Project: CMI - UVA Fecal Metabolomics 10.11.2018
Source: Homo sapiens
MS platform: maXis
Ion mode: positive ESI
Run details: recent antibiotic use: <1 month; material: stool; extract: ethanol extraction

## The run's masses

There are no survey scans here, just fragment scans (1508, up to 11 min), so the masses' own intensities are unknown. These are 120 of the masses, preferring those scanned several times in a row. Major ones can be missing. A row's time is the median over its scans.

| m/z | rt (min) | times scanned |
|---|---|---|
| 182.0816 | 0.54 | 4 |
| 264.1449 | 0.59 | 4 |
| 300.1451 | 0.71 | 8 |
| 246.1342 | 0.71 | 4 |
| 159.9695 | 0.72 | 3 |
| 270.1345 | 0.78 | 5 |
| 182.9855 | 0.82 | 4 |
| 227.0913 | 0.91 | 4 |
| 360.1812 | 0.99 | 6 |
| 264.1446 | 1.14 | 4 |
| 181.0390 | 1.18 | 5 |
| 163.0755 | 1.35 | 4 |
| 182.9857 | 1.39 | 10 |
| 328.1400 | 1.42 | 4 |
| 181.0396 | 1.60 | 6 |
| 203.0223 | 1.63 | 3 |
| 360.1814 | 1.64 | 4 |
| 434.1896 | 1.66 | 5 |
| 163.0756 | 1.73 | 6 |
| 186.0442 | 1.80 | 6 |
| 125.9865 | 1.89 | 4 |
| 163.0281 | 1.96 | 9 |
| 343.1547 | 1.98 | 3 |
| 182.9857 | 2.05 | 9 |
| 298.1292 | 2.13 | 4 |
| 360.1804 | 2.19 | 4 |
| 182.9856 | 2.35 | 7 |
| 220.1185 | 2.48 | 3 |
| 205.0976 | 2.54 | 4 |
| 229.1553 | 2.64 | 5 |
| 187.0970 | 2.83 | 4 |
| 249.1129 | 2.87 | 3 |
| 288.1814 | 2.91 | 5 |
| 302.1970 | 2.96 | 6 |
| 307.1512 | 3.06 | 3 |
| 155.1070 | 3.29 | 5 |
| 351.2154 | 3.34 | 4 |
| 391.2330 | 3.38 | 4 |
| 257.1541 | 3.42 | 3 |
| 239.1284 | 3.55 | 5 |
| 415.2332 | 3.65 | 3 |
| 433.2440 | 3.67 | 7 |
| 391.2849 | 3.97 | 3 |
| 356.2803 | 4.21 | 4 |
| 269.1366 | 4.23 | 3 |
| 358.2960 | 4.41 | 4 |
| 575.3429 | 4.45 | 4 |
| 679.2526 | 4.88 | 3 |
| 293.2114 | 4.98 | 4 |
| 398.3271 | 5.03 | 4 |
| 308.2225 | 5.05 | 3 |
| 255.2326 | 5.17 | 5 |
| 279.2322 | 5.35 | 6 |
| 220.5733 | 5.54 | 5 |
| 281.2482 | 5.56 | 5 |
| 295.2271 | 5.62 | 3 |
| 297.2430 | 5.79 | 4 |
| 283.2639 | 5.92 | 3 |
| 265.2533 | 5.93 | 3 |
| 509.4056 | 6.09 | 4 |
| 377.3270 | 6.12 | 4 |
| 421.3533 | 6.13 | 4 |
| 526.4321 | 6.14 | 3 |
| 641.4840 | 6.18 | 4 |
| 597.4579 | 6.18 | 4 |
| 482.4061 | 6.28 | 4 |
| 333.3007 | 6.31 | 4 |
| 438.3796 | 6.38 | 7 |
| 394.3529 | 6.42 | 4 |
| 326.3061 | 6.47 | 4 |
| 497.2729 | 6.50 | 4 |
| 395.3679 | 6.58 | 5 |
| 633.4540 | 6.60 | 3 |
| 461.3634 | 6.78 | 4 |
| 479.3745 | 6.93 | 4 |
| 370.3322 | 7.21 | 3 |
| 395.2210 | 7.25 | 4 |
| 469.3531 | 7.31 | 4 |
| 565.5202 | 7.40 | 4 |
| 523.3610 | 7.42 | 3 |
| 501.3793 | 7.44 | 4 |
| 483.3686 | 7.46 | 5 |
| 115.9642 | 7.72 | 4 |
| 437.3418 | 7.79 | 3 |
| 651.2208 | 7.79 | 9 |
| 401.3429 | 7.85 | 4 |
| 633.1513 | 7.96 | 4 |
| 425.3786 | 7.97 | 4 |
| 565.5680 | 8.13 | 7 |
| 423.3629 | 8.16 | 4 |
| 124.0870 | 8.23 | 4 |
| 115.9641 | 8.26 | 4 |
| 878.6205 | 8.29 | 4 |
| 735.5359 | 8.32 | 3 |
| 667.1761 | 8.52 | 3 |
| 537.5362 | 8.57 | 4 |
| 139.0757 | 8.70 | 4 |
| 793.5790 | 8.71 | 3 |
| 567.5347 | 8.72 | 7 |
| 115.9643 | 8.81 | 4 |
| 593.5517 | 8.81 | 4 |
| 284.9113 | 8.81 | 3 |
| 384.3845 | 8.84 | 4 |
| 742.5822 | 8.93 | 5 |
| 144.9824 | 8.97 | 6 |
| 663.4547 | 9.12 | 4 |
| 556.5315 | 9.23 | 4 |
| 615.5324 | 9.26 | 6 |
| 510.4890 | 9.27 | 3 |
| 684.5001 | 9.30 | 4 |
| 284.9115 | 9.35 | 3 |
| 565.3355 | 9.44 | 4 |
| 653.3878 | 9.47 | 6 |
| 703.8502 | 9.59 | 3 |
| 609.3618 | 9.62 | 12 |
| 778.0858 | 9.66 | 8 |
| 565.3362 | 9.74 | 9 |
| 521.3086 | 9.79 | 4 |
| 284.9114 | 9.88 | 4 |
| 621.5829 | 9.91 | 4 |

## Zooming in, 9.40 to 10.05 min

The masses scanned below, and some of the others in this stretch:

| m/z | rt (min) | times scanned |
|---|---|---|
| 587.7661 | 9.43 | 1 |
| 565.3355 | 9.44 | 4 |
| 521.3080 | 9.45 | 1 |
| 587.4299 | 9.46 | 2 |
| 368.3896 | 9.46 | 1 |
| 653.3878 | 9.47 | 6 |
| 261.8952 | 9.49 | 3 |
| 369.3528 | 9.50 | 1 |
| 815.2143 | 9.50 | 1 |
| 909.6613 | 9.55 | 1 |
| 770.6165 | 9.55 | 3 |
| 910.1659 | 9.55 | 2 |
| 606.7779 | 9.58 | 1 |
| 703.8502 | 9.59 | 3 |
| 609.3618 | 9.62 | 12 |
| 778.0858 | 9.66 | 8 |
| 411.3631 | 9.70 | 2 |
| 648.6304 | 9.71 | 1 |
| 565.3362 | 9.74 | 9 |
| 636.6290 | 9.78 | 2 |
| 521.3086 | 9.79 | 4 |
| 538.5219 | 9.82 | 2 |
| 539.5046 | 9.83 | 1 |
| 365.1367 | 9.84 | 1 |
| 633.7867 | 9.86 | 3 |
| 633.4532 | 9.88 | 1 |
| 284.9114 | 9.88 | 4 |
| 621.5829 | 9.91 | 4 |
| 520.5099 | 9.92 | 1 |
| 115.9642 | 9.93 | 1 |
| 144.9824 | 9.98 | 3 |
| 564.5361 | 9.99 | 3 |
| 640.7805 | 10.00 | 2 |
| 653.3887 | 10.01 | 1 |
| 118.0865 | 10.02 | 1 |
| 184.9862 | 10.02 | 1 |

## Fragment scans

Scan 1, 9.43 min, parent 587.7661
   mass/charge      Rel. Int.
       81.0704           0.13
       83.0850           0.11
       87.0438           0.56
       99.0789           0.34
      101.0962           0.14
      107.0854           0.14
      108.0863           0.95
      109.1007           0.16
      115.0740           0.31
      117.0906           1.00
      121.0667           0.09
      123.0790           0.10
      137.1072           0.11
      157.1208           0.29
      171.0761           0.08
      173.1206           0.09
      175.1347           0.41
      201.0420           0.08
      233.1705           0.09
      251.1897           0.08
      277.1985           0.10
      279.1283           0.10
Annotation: Low-mass fragments fit 171.0761 C7H11N2O3+, 137.1072 C8H13N2+, 109.1007 C8H13+, 107.0854 C8H11+, 101.0962 C6H13O+, 87.0438 C4H7O2+, 83.0850 C6H11+, 81.0704 C6H9+.

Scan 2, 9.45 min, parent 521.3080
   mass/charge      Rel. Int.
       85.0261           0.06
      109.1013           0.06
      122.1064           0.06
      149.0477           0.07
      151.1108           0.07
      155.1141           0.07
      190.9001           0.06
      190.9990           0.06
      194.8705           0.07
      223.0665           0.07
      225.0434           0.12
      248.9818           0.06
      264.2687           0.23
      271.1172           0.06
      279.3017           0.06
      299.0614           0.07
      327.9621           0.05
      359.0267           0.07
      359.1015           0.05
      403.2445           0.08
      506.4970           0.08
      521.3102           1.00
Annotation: Likely siloxane background ion. A better scan would help confirm this.

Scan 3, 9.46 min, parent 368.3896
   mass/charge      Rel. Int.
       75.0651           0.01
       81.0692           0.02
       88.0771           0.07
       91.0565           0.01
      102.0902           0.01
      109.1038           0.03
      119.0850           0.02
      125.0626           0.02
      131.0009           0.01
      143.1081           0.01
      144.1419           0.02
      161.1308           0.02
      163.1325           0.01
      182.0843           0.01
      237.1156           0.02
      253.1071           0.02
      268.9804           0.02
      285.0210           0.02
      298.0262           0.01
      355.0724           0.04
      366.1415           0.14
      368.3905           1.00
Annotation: Best ion formula, uncertain: C24H50NO+. This spectrum alone may not be enough to confirm it.

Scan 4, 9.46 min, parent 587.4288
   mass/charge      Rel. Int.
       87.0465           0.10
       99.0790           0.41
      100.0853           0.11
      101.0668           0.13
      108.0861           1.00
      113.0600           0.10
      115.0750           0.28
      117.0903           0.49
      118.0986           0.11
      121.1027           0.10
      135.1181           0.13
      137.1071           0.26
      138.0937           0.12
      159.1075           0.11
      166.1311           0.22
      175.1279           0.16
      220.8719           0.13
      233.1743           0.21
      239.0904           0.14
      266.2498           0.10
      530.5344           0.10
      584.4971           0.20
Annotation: Low-mass fragments fit 137.1071 C8H13N2+, 113.0600 C6H9O2+.

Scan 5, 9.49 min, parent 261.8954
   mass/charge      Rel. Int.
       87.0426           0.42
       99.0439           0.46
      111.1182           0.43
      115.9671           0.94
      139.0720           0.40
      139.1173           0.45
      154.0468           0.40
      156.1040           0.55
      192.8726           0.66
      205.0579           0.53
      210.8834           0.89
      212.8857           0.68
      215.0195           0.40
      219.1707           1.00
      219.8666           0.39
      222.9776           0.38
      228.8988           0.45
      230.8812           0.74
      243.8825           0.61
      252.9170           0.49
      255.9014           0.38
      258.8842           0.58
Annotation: Likely inorganic or metal-containing ion.

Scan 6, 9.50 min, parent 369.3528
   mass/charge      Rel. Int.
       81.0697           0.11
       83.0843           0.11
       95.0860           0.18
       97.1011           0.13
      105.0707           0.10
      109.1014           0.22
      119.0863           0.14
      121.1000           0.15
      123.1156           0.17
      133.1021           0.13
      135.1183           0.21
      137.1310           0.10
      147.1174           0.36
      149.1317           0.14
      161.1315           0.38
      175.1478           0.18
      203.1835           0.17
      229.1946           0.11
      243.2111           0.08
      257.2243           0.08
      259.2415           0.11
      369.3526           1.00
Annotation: Tentatively Cholesterol, CC(C)CCCC(C)C1CCC2C3CC=C4CC(O)CCC4(C)C3CCC12C (C27H46O, [M+H-H2O]+).

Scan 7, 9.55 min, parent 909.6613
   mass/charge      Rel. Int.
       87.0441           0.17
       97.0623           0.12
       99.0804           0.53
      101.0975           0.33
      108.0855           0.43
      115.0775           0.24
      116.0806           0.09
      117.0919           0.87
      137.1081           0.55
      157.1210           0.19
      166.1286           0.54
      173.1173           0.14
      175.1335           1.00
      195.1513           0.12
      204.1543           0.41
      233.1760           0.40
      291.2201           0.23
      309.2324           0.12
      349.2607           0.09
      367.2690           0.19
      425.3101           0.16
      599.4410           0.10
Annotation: Low-mass fragments fit 137.1081 C8H13N2+, 117.0919 C6H13O2+, 99.0804 C6H11O+, 87.0441 C4H7O2+.

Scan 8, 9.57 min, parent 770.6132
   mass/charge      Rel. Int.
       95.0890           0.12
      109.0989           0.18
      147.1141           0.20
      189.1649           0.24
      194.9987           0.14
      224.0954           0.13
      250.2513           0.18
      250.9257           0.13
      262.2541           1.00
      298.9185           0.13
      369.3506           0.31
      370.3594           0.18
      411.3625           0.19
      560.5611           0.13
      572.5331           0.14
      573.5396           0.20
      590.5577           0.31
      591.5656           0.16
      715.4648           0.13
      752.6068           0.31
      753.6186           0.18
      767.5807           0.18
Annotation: Best ion formula, uncertain: C44H84NO9+.

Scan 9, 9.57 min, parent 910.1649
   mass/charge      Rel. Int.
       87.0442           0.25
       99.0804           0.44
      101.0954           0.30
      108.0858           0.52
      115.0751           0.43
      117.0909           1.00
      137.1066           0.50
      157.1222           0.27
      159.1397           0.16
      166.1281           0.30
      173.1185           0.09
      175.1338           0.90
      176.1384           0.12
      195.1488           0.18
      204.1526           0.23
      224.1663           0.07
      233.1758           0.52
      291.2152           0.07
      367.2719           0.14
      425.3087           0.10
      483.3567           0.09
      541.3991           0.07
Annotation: Low-mass fragments fit 99.0804 C6H11O+, 87.0442 C4H7O2+.

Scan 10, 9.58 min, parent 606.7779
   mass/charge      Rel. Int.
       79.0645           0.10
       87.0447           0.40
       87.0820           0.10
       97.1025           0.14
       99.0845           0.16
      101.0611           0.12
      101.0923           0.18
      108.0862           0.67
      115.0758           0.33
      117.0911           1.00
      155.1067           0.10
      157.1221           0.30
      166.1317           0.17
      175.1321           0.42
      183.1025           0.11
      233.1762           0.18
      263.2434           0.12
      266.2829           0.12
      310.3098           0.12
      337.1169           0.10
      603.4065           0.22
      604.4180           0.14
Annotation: Low-mass fragments fit 117.0911 C6H13O2+, 115.0758 C6H11O2+, 87.0447 C4H7O2+.

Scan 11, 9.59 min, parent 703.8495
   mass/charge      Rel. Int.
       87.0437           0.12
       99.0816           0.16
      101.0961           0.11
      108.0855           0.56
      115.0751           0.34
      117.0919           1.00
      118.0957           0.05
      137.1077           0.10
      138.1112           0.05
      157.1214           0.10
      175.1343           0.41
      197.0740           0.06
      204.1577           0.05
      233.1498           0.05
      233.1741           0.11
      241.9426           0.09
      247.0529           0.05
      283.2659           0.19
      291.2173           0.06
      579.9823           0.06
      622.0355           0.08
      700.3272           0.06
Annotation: Low-mass fragments fit 137.1077 C8H13N2+, 117.0919 C6H13O2+, 101.0961 C6H13O+, 87.0437 C4H7O2+.

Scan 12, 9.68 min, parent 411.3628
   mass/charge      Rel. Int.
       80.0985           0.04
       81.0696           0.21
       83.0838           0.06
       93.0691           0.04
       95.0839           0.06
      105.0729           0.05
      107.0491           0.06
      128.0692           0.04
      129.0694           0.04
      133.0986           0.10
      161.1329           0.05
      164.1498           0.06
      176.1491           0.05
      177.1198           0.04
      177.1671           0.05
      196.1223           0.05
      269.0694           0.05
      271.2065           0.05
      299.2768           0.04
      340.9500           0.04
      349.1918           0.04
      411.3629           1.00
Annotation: Best ion formula, uncertain: C29H47O+.

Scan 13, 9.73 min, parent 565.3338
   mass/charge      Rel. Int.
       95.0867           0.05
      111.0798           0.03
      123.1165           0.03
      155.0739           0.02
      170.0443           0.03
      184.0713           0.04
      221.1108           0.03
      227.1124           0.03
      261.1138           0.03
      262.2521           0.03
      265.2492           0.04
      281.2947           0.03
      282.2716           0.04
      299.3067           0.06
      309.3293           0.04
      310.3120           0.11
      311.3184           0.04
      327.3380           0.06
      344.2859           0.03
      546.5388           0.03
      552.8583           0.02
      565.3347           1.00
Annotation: Low-mass fragments fit 123.1165 C9H15+.

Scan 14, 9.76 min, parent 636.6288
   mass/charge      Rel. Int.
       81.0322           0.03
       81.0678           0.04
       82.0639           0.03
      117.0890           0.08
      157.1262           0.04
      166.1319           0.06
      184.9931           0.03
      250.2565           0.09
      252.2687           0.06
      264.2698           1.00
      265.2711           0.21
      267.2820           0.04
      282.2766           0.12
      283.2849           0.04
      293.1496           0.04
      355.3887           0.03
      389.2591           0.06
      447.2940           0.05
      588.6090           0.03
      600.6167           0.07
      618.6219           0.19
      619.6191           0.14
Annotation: C41H82NO3+; most likely C41H81NO3 as [M+H]+. No structure assigned. A better scan would help confirm this.
Annotated peaks: 252.2687 C17H34N+; 264.2698 C18H34N+; 618.6219 C41H80NO2+ loss of H2O

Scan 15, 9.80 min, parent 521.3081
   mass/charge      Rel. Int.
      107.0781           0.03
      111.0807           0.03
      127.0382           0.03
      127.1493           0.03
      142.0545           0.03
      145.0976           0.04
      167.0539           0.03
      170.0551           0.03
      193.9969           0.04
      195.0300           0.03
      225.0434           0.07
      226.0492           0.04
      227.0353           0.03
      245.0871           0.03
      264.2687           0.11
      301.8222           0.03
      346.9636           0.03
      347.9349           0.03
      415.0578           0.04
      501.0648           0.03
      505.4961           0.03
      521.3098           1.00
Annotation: Likely siloxane background ion. A better scan would help confirm this.

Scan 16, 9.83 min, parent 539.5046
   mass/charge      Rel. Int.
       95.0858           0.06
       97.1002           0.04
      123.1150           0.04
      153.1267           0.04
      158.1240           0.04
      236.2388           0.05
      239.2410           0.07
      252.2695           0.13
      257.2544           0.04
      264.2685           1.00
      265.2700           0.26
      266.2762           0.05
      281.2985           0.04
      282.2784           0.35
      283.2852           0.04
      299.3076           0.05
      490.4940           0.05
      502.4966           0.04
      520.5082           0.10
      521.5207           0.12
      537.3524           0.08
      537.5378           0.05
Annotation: Ion formula C34H67O4+; adduct and structure open. A better scan would help confirm this. Much of the strong signal is not assigned to this ion.

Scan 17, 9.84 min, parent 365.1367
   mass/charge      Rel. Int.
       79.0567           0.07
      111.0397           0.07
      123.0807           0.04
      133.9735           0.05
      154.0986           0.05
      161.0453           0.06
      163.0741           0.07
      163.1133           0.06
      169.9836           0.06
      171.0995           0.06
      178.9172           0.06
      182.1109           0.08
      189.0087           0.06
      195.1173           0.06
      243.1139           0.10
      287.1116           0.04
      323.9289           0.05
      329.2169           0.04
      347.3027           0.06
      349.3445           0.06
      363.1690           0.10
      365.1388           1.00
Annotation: Low-mass fragments fit 123.0807 C8H11O+.

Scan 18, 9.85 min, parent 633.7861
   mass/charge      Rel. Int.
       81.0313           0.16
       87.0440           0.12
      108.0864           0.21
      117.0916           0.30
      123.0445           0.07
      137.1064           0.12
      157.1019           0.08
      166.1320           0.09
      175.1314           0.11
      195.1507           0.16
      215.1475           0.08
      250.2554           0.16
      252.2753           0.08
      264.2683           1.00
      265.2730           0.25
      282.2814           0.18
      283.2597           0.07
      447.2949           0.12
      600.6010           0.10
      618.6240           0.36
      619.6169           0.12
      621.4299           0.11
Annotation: Low-mass fragments fit 157.1019 C12H13+, 123.0445 C7H7O2+, 117.0916 C6H13O2+, 87.0440 C4H7O2+.

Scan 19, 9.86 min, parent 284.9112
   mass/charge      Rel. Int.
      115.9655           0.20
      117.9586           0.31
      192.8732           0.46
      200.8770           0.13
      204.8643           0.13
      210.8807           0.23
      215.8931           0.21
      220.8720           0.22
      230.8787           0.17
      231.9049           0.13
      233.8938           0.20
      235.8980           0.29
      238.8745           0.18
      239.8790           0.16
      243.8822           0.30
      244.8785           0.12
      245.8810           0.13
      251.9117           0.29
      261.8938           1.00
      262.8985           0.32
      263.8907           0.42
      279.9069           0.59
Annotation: Likely inorganic or metal-containing ion.

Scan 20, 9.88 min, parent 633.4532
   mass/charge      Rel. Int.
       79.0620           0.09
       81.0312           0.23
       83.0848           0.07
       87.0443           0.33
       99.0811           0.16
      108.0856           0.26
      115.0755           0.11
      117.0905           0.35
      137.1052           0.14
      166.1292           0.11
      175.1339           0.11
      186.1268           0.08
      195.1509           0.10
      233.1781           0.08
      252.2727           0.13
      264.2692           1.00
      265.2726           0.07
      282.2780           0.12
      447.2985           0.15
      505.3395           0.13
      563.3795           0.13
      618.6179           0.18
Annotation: Low-mass fragments fit 115.0755 C6H11O2+, 99.0811 C6H11O+, 87.0443 C4H7O2+.

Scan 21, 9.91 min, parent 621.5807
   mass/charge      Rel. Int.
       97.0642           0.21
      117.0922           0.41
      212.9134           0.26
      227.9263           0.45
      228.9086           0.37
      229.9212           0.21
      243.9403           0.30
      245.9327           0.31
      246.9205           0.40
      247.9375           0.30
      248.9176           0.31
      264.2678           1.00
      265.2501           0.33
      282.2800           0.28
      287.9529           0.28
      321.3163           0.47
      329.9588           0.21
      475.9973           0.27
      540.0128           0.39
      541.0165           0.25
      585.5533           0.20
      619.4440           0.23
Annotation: Likely inorganic or metal-containing ion.

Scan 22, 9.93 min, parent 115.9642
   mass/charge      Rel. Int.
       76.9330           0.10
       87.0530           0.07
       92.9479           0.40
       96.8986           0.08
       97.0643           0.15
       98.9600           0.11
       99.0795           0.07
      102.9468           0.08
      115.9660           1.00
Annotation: Likely inorganic or metal-containing ion.

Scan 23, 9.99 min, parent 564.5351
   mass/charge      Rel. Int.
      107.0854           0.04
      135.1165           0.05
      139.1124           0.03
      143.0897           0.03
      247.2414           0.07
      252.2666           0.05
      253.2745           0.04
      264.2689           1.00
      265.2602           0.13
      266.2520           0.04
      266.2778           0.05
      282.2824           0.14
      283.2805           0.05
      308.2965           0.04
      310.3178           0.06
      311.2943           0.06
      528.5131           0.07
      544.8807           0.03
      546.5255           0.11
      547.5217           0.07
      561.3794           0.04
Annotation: C36H70NO3+; most likely C36H69NO3 as [M+H]+. No structure assigned. Likely class: Sphingolipids.
Annotated peaks: 107.0854 C8H11+; 135.1165 C10H15+; 247.2414 C18H31+; 264.2689 C18H34N+; 308.2965 C20H38NO+; 311.2943 C20H39O2+; 528.5131 C36H66NO+ loss of 2 H2O; 546.5255 C36H68NO2+ loss of H2O

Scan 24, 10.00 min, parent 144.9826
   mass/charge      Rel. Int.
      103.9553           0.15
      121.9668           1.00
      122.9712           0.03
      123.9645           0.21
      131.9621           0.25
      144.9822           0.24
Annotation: Likely inorganic or metal-containing ion. A better scan would help confirm this.

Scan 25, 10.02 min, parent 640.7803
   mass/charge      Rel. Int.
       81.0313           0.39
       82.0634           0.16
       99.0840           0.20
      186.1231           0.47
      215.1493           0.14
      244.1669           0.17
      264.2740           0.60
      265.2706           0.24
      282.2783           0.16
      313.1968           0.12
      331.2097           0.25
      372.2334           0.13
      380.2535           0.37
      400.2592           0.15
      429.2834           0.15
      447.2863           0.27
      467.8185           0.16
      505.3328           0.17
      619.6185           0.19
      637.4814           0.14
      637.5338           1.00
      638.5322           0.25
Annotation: Unassigned.

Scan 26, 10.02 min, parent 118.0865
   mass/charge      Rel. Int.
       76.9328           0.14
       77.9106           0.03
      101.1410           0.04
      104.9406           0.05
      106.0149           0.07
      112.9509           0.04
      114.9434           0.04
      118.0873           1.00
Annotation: Best ion formula, uncertain: C5H12NO2+.

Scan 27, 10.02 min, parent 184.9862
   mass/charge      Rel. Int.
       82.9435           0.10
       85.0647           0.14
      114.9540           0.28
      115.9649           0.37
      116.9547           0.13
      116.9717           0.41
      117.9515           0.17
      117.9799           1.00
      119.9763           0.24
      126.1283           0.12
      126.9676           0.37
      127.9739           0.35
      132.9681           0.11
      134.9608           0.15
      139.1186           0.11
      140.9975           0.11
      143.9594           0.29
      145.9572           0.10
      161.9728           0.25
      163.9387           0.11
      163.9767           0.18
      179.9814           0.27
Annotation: Likely inorganic or metal-containing ion.

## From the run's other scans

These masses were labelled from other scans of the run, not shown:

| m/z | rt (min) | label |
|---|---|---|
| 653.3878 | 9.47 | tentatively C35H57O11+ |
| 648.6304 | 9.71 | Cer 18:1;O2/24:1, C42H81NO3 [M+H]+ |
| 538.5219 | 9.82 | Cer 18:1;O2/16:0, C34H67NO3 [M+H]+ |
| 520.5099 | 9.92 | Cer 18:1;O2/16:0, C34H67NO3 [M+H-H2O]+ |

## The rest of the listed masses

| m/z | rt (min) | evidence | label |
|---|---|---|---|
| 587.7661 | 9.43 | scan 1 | unknown |
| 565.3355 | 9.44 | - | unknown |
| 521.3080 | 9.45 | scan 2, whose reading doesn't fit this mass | unknown |
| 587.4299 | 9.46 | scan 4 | unknown |
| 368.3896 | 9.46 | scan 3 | tentatively C24H50NO+ |
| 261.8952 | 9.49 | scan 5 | probably an inorganic or metal-containing ion |
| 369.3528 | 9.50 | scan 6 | tentatively Cholesterol, C27H46O [M+H-H2O]+ |
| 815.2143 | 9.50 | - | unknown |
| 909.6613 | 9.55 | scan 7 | unknown |
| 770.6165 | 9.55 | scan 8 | tentatively C44H84NO9+ |
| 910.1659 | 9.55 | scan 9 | unknown |
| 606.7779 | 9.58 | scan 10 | unknown |
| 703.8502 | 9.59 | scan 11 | unknown |
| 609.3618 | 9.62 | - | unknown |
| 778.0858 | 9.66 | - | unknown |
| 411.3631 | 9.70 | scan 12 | tentatively C29H47O+ |
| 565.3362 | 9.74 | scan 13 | unknown |
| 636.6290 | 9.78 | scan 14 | probably C41H81NO3 [M+H]+ |
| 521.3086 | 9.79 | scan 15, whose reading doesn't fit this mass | unknown |
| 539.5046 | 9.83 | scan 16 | probably C34H67O4+ (the spectrum may be mixed) |
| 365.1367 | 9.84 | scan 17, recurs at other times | unknown (perhaps background, or a peak's tail) |
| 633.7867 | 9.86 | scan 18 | unknown |
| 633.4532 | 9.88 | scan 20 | unknown |
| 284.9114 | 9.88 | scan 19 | probably an inorganic or metal-containing ion |
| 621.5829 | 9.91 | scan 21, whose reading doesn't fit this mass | unknown |
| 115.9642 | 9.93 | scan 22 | probably an inorganic or metal-containing ion |
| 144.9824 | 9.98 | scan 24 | probably an inorganic or metal-containing ion |
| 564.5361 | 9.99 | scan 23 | probably C36H69NO3 [M+H]+ |
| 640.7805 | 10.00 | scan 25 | unknown |
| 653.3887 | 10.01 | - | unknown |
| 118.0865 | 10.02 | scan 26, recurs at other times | tentatively C5H12NO2+ (perhaps background, or a peak's tail) |
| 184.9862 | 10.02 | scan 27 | probably an inorganic or metal-containing ion |